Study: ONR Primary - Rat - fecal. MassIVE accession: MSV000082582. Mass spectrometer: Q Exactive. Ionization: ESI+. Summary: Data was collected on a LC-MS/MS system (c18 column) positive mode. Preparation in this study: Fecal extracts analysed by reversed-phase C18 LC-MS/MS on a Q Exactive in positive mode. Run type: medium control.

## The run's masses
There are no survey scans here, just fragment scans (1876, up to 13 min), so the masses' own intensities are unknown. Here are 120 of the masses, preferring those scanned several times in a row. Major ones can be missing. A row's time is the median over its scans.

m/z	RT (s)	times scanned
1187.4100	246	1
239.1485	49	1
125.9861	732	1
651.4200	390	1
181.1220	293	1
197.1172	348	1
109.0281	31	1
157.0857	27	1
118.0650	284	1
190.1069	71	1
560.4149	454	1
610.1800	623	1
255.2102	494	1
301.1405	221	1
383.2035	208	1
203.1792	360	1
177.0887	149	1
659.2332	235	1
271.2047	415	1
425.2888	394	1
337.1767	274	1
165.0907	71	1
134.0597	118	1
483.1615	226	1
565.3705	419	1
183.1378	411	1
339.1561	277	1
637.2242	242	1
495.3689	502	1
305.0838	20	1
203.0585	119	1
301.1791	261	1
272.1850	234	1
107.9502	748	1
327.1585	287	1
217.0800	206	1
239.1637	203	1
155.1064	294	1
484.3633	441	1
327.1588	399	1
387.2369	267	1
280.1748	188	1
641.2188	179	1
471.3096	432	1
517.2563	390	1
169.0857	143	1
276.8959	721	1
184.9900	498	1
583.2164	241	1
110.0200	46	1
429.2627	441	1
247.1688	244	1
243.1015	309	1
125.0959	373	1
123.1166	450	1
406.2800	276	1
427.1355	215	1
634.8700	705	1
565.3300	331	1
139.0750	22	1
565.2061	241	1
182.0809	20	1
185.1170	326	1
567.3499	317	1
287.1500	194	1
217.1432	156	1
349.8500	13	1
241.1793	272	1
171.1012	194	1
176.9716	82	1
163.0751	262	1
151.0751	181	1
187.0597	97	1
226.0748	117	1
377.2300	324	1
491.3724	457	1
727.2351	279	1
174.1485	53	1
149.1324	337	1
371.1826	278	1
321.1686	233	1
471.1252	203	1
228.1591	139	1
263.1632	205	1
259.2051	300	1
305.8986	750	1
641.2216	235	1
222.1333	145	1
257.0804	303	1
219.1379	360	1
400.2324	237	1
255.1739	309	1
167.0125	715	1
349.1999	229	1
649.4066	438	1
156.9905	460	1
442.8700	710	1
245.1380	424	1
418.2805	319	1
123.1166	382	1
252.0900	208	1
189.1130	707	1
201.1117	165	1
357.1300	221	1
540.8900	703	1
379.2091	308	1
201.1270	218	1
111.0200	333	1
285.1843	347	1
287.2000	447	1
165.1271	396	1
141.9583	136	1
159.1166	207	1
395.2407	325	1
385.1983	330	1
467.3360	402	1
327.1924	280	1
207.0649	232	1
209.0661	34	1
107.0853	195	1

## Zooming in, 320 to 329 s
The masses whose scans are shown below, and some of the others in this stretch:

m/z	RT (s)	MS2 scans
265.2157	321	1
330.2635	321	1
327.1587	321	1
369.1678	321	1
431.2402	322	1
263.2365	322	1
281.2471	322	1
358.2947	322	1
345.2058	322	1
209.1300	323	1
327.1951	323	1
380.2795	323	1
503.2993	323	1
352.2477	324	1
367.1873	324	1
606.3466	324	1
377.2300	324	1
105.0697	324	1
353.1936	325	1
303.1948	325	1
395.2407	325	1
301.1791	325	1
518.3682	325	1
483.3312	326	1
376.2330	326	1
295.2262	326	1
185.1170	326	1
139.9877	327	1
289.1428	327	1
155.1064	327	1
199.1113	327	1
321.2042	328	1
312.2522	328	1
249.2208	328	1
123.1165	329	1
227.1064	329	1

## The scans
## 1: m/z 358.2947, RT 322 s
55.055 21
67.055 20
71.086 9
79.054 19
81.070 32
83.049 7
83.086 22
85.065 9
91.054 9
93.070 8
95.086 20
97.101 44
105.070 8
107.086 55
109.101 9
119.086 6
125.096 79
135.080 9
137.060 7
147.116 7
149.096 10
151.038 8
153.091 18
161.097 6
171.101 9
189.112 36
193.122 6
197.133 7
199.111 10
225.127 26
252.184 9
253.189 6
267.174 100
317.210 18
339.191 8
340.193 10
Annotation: Ion C20H40NO4+, likely [M+NH4]+ of C20H36O4; structure open.
Assigned peaks: 55.055: C4H7+; 67.055: C5H7+; 71.086: C5H11+; 79.054: C6H7+; 81.070: C6H9+; 83.049: C5H7O+; 83.086: C6H11+; 85.065: C5H9O+; 91.054: C7H7+; 93.070: C7H9+; 95.086: C7H11+; 97.101: C7H13+; 105.070: C8H9+; 107.086: C8H11+; 109.101: C8H13+; 119.086: C9H11+; 125.096: C8H13O+; 135.080: C9H11O+; 137.060: C8H9O2+; 147.116: C11H15+; 149.096: C10H13O+; 153.091: C9H13O2+; 161.097: C11H13O+; 171.101: C9H15O3+; 189.112: C9H17O4+; 193.122: C12H17O2+

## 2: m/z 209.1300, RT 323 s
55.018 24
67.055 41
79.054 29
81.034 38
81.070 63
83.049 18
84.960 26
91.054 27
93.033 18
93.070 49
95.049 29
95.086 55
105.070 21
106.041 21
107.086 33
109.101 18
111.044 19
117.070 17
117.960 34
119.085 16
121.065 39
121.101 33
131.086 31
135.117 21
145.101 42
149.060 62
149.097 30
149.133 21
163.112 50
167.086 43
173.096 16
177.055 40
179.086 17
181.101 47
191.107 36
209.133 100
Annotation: Small ions: 163.112 C11H15O+, 145.101 C11H13+, 135.117 C10H15+, 131.086 C10H11+, 121.101 C9H13+, 121.065 C8H9O+, 119.085 C9H11+, 117.070 C9H9+, 111.044 C6H7O2+, 109.101 C8H13+, 107.086 C8H11+, 105.070 C8H9+, 95.086 C7H11+, 95.049 C6H7O+, 93.070 C7H9+, 93.033 C6H5O+, 91.054 C7H7+, 83.049 C5H7O+, 81.070 C6H9+, 81.034 C5H5O+, 79.054 C6H7+, 67.055 C5H7+, 55.018 C3H3O+. No confident formula. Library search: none.

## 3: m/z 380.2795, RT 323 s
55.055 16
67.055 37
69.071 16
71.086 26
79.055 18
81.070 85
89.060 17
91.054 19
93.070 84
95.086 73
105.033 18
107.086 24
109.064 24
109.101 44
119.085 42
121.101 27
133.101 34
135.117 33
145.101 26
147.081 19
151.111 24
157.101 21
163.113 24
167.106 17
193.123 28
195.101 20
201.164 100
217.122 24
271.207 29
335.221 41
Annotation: Tentative composition C22H38NO4+.
Assigned peaks: 55.055: C4H7+; 67.055: C5H7+; 69.071: C5H9+; 71.086: C5H11+; 79.055: C6H7+; 81.070: C6H9+; 91.054: C7H7+; 93.070: C7H9+; 95.086: C7H11+; 105.033: C7H5O+; 107.086: C8H11+; 109.064: C7H9O+; 109.101: C8H13+; 119.085: C9H11+; 121.101: C9H13+; 133.101: C10H13+; 135.117: C10H15+; 145.101: C11H13+; 147.081: C10H11O+; 151.111: C10H15O+; 157.101: C12H13+; 163.113: C11H15O+; 167.106: C10H15O2+; 193.123: C12H17O2+; 195.101: C11H15O3+; 201.164: C15H21+; 335.221: C20H31O4+ (C2H7N lost)

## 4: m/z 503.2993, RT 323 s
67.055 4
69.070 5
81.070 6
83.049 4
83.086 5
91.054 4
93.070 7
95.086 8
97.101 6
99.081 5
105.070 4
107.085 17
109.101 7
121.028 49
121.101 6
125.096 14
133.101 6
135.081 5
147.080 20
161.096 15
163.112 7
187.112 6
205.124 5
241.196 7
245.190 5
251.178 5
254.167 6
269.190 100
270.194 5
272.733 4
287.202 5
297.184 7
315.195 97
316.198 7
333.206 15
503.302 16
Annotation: Ion C29H43O7+, likely [M+H]+ of C29H42O7; structure open.
Chance of each structure for C29H42O7 [M+H]+: CC(C)C1=CC2CC3(C=O)C4CCC(C)C4CC2(COC2CC4OC(C)(C)OC4C(C)O2)C13C(=O)O: 0.13; CC(C)C1=CC2CC3(C=O)C4CCC(C)C4CC2(COC2OC(C)C4OCC(C)C4C2O)C13C(=O)O: 0.07; CCCOC1C(C)OC(OCC23CC4C(C)CCC4C4(C=O)CC2C=C(C(C)C)C43C(=O)O)C2OC12: 0.04; something else: 0.76
Assigned peaks: 69.070: C5H9+; 81.070: C6H9+; 83.086: C6H11+; 91.054: C7H7+; 93.070: C7H9+; 95.086: C7H11+; 97.101: C7H13+; 99.081: C6H11O+; 105.070: C8H9+; 107.085: C8H11+; 109.101: C8H13+; 121.028: C7H5O2+; 121.101: C9H13+; 125.096: C8H13O+; 133.101: C10H13+; 135.081: C9H11O+; 147.080: C10H11O+; 161.096: C11H13O+; 163.112: C11H15O+; 187.112: C13H15O+; 245.190: C17H25O+; 251.178: C19H23+; 269.190: C19H25O+; 297.184: C20H25O2+; 315.195: C20H27O3+; 333.206: C20H29O4+; 503.302: C29H43O7+ precursor

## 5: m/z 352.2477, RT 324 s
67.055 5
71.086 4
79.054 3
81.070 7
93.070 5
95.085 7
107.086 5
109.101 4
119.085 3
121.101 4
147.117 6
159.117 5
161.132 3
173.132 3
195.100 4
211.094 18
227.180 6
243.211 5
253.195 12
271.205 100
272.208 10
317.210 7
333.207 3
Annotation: Ion C20H34NO4+, likely [M+NH4]+ of C20H30O4; structure open.
Chance of each structure for C20H30O4 [M+NH4]+: CC12CCC3(C1)C(=O)CC1C(C)(C(=O)O)CCCC1(C)C3C(O)C2: 0.06; CC12CCOC1C1C(=O)CC3C(C)(C(=O)O)CCCC3(C)C1CC2: 0.05; something else: 0.89
Assigned peaks: 67.055: C5H7+; 71.086: C5H11+; 81.070: C6H9+; 93.070: C7H9+; 95.085: C7H11+; 107.086: C8H11+; 147.117: C11H15+; 159.117: C12H15+; 227.180: C17H23+; 243.211: C18H27+; 253.195: C19H25+; 271.205: C19H27O+; 317.210: C20H29O3+ (H2O + NH3 lost)

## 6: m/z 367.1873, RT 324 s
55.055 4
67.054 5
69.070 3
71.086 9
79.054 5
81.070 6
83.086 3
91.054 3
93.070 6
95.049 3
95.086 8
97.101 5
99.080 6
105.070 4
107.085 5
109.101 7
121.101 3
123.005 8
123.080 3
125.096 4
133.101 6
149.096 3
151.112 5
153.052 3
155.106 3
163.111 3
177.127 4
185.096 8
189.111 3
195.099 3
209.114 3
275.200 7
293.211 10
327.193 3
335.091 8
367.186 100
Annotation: Tentative composition C21H28NaO4+. This ion alone may not settle the call.
Assigned peaks: 55.055: C4H7+; 67.054: C5H7+; 69.070: C5H9+; 71.086: C5H11+; 79.054: C6H7+; 81.070: C6H9+; 83.086: C6H11+; 91.054: C7H7+; 93.070: C7H9+; 95.049: C6H7O+; 95.086: C7H11+; 97.101: C7H13+; 99.080: C6H11O+; 105.070: C8H9+; 107.085: C8H11+; 109.101: C8H13+; 121.101: C9H13+; 123.005: C4H4NaO3+; 123.080: C8H11O+; 125.096: C8H13O+; 133.101: C10H13+; 149.096: C10H13O+; 151.112: C10H15O+; 153.052: C6H10NaO3+; 155.106: C9H15O2+; 163.111: C11H15O+; 177.127: C12H17O+; 185.096: C13H13O+; 189.111: C9H17O4+; 195.099: C9H16NaO3+; 209.114: C10H18NaO3+; 275.200: C18H27O2+ (C3HNaO2 lost); 367.186: C21H28NaO4+ precursor

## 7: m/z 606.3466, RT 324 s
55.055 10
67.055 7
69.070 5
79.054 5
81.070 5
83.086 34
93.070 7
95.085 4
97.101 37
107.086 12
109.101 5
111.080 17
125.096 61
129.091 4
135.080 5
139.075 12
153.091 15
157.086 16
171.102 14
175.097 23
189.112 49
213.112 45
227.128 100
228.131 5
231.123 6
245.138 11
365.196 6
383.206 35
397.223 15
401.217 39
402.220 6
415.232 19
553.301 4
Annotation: Tentative composition C29H52NO12+.
Assigned peaks: 55.055: C4H7+; 67.055: C5H7+; 69.070: C5H9+; 79.054: C6H7+; 81.070: C6H9+; 83.086: C6H11+; 93.070: C7H9+; 95.085: C7H11+; 97.101: C7H13+; 107.086: C8H11+; 109.101: C8H13+; 111.080: C7H11O+; 125.096: C8H13O+; 135.080: C9H11O+; 139.075: C8H11O2+; 153.091: C9H13O2+; 157.086: C8H13O3+; 171.102: C9H15O3+; 175.097: C8H15O4+; 189.112: C9H17O4+; 213.112: C11H17O4+; 227.128: C12H19O4+; 231.123: C11H19O5+; 245.138: C12H21O5+; 383.206: C20H31O7+; 397.223: C21H33O7+; 401.217: C20H33O8+; 415.232: C21H35O8+

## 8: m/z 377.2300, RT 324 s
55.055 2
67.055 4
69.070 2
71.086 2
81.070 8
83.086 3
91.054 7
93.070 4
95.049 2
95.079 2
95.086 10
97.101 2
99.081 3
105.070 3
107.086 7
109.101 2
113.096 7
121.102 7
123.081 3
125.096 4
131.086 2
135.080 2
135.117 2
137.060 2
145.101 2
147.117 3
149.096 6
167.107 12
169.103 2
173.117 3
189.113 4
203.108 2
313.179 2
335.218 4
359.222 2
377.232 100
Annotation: Tentative composition C20H34NaO5+. This ion alone may not settle the call.
Assigned peaks: 55.055: C4H7+; 67.055: C5H7+; 69.070: C5H9+; 71.086: C5H11+; 81.070: C6H9+; 83.086: C6H11+; 91.054: C7H7+; 93.070: C7H9+; 95.049: C6H7O+; 95.086: C7H11+; 97.101: C7H13+; 99.081: C6H11O+; 105.070: C8H9+; 107.086: C8H11+; 109.101: C8H13+; 113.096: C7H13O+; 121.102: C9H13+; 123.081: C8H11O+; 125.096: C8H13O+; 131.086: C10H11+; 135.080: C9H11O+; 135.117: C10H15+; 137.060: C8H9O2+; 145.101: C11H13+; 147.117: C11H15+; 149.096: C10H13O+; 167.107: C10H15O2+; 173.117: C9H17O3+; 189.113: C9H17O4+; 335.218: C18H32NaO4+ (C2H2O lost); 377.232: C20H34NaO5+ precursor

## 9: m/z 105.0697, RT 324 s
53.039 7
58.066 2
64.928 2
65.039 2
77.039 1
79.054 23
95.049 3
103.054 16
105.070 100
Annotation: The ion is C8H9+. May be an in-source fragment.
Assigned peaks: 53.039: C4H5+ (C4H4 lost); 65.039: C5H5+ (C3H4 lost); 79.054: C6H7+ (C2H2 lost); 105.070: C8H9+ precursor

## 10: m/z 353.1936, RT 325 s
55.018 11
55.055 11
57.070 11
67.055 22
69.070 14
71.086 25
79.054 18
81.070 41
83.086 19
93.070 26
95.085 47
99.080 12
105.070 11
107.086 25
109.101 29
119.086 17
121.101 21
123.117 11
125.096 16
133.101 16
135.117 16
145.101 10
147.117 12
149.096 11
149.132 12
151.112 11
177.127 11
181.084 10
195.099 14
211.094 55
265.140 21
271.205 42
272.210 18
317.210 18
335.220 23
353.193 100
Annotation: Small ions: 151.112 C10H15O+, 149.132 C11H17+, 149.096 C10H13O+, 147.117 C11H15+, 145.101 C11H13+, 135.117 C10H15+, 133.101 C10H13+, 125.096 C8H13O+, 123.117 C9H15+, 121.101 C9H13+, 119.086 C9H11+, 109.101 C8H13+, 107.086 C8H11+, 105.070 C8H9+, 99.080 C6H11O+, 95.085 C7H11+, 93.070 C7H9+, 83.086 C6H11+, 81.070 C6H9+, 79.054 C6H7+, 71.086 C5H11+, 69.070 C5H9+, 67.055 C5H7+, 57.070 C4H9+, 55.018 C3H3O+. No confident formula. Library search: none.

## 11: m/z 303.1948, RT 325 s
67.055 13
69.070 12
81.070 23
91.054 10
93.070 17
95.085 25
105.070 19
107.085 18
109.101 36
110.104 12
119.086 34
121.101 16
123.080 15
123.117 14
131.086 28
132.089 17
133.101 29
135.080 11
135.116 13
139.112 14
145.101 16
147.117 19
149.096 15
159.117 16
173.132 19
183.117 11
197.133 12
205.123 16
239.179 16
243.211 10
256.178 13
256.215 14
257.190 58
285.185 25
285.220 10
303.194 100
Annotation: The ion is C19H27O3+.
Assigned peaks: 67.055: C5H7+; 69.070: C5H9+; 81.070: C6H9+; 91.054: C7H7+; 93.070: C7H9+; 95.085: C7H11+; 105.070: C8H9+; 107.085: C8H11+; 109.101: C8H13+; 119.086: C9H11+; 121.101: C9H13+; 123.080: C8H11O+; 123.117: C9H15+; 131.086: C10H11+; 133.101: C10H13+; 135.080: C9H11O+; 135.116: C10H15+; 139.112: C9H15O+; 145.101: C11H13+; 147.117: C11H15+; 149.096: C10H13O+; 159.117: C12H15+; 173.132: C13H17+; 183.117: C14H15+; 197.133: C15H17+; 205.123: C13H17O2+ (C6H10O lost); 239.179: C18H23+ (CH2O2 + H2O lost); 257.190: C18H25O+ (CH2O2 lost); 285.185: C19H25O2+ (H2O lost); 303.194: C19H27O3+ precursor

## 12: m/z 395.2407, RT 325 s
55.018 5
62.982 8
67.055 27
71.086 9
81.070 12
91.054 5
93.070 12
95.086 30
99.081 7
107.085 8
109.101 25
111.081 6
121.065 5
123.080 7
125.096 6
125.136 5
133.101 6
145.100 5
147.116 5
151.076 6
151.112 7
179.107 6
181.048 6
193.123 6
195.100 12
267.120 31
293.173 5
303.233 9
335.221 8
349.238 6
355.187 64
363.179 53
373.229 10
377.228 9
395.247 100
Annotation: Small ions: 151.112 C10H15O+, 151.076 C9H11O2+, 133.101 C10H13+, 125.096 C8H13O+, 123.080 C8H11O+, 121.065 C8H9O+, 111.081 C7H11O+, 109.101 C8H13+, 107.085 C8H11+, 99.081 C6H11O+, 95.086 C7H11+, 93.070 C7H9+, 91.054 C7H7+, 81.070 C6H9+, 71.086 C5H11+, 67.055 C5H7+. No confident formula. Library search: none.

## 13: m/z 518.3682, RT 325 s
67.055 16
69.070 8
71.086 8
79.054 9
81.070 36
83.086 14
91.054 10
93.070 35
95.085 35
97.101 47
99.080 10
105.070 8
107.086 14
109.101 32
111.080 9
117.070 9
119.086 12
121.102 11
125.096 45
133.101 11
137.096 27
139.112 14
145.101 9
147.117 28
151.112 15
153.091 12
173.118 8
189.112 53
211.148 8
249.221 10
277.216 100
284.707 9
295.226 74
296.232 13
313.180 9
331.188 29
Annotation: Tentative formulas, best first: C27H52NO8+, score 0.75. Assuming C27H52NO8+: peaks explained: 295.226 C18H31O3+, 277.216 C18H29O2+, 249.221 C17H29O+, 211.148 C16H19+, 189.112 C9H17O4+, 173.118 C9H17O3+, 153.091 C9H13O2+, 151.112 C10H15O+, 147.117 C11H15+, 145.101 C11H13+, 139.112 C9H15O+, 137.096 C9H13O+, 133.101 C10H13+, 125.096 C8H13O+, 121.102 C9H13+, 119.086 C9H11+, 117.070 C9H9+, 111.080 C7H11O+, 109.101 C8H13+, 107.086 C8H11+, 105.070 C8H9+, 99.080 C6H11O+, 97.101 C7H13+, 95.085 C7H11+, 93.070 C7H9+, 91.054 C7H7+, 83.086 C6H11+, 81.070 C6H9+, 79.054 C6H7+, 71.086 C5H11+, 69.070 C5H9+, 67.055 C5H7+. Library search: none.

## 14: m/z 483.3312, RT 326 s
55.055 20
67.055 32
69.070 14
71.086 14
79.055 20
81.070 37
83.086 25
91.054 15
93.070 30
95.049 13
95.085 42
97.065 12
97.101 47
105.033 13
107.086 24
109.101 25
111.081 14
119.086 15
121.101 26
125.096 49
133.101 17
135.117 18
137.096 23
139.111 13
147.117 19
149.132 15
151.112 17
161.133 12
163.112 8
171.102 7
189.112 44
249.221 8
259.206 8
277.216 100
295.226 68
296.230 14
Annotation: Tentative composition C27H47O7+. This ion alone may not settle the call.
Assigned peaks: 55.055: C4H7+; 67.055: C5H7+; 69.070: C5H9+; 71.086: C5H11+; 79.055: C6H7+; 81.070: C6H9+; 83.086: C6H11+; 91.054: C7H7+; 93.070: C7H9+; 95.049: C6H7O+; 95.085: C7H11+; 97.065: C6H9O+; 97.101: C7H13+; 105.033: C7H5O+; 107.086: C8H11+; 109.101: C8H13+; 111.081: C7H11O+; 119.086: C9H11+; 121.101: C9H13+; 125.096: C8H13O+; 133.101: C10H13+; 135.117: C10H15+; 137.096: C9H13O+; 139.111: C9H15O+; 147.117: C11H15+; 149.132: C11H17+; 151.112: C10H15O+; 161.133: C12H17+; 163.112: C11H15O+; 171.102: C9H15O3+; 189.112: C9H17O4+; 249.221: C17H29O+; 259.206: C18H27O+; 277.216: C18H29O2+; 295.226: C18H31O3+

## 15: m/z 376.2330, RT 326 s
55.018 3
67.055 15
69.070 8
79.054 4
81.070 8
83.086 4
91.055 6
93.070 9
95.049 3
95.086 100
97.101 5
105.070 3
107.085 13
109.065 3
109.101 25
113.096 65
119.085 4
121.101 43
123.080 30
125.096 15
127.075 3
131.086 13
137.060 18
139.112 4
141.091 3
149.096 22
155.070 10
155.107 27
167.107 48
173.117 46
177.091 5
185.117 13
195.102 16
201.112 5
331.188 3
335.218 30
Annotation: Tentative composition C18H34NO7+.
Assigned peaks: 67.055: C5H7+; 69.070: C5H9+; 79.054: C6H7+; 81.070: C6H9+; 83.086: C6H11+; 91.055: C7H7+; 93.070: C7H9+; 95.086: C7H11+; 97.101: C7H13+; 107.085: C8H11+; 109.101: C8H13+; 113.096: C7H13O+; 121.101: C9H13+; 123.080: C8H11O+; 125.096: C8H13O+; 131.086: C10H11+; 137.060: C8H9O2+; 149.096: C10H13O+; 155.070: C8H11O3+; 155.107: C9H15O2+; 167.107: C10H15O2+; 173.117: C9H17O3+; 177.091: C11H13O2+; 185.117: C10H17O3+; 195.102: C11H15O3+; 201.112: C10H17O4+

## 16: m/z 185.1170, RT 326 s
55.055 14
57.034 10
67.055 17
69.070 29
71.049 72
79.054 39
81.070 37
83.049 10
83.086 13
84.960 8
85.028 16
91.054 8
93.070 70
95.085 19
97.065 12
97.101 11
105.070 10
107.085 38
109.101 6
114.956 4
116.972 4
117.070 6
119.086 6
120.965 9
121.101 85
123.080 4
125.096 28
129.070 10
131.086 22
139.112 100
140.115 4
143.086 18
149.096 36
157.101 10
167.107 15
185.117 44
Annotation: The ion is C10H17O3+.
Assigned peaks: 55.055: C4H7+; 57.034: C3H5O+; 67.055: C5H7+; 69.070: C5H9+; 71.049: C4H7O+; 79.054: C6H7+; 81.070: C6H9+; 83.049: C5H7O+; 83.086: C6H11+; 85.028: C4H5O2+; 91.054: C7H7+; 93.070: C7H9+ (C3H8O3 lost); 95.085: C7H11+ (C3H6O3 lost); 97.065: C6H9O+ (C4H8O2 lost); 97.101: C7H13+ (C3H4O3 lost); 105.070: C8H9+; 107.085: C8H11+ (C2H6O3 lost); 109.101: C8H13+ (C2H4O3 lost); 117.070: C9H9+; 119.086: C9H11+; 121.101: C9H13+ (CH2O2 + H2O lost); 123.080: C8H11O+ (C2H6O2 lost); 125.096: C8H13O+ (C2H4O2 lost); 131.086: C10H11+ (3 H2O lost); 139.112: C9H15O+ (CH2O2 lost); 149.096: C10H13O+ (2 H2O lost); 167.107: C10H15O2+ (H2O lost); 185.117: C10H17O3+ precursor

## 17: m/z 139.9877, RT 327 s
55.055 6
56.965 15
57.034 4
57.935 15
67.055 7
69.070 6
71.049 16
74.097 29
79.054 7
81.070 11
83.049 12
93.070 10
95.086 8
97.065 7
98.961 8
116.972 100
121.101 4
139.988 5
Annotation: Reads as inorganic or metal-containing ion.

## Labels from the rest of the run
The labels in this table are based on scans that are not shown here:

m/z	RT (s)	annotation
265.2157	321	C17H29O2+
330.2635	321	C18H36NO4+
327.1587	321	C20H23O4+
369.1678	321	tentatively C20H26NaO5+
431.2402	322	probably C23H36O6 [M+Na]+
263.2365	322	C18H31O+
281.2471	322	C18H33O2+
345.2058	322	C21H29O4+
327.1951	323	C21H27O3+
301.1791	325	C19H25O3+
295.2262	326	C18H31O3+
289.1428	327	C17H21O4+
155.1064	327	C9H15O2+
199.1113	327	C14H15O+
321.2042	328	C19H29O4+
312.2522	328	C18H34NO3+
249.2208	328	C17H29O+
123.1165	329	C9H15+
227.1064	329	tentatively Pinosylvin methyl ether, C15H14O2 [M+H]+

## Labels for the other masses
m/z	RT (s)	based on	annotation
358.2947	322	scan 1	probably C20H36O4 [M+NH4]+
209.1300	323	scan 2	unknown
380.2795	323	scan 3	tentatively C22H38NO4+
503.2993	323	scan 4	probably C29H42O7 [M+H]+
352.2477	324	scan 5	probably C20H30O4 [M+NH4]+
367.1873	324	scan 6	tentatively C21H28NaO4+
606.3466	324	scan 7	tentatively C29H52NO12+
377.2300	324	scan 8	tentatively C20H34NaO5+
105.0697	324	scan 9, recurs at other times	C8H9+ (perhaps background, or a peak's tail)
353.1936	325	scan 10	unknown
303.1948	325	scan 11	C19H27O3+
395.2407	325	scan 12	unknown
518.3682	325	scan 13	unknown
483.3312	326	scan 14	tentatively C27H47O7+
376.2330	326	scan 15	tentatively C18H34NO7+
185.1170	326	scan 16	C10H17O3+
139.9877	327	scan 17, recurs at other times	probably an inorganic or metal-containing ion (perhaps background, or a peak's tail)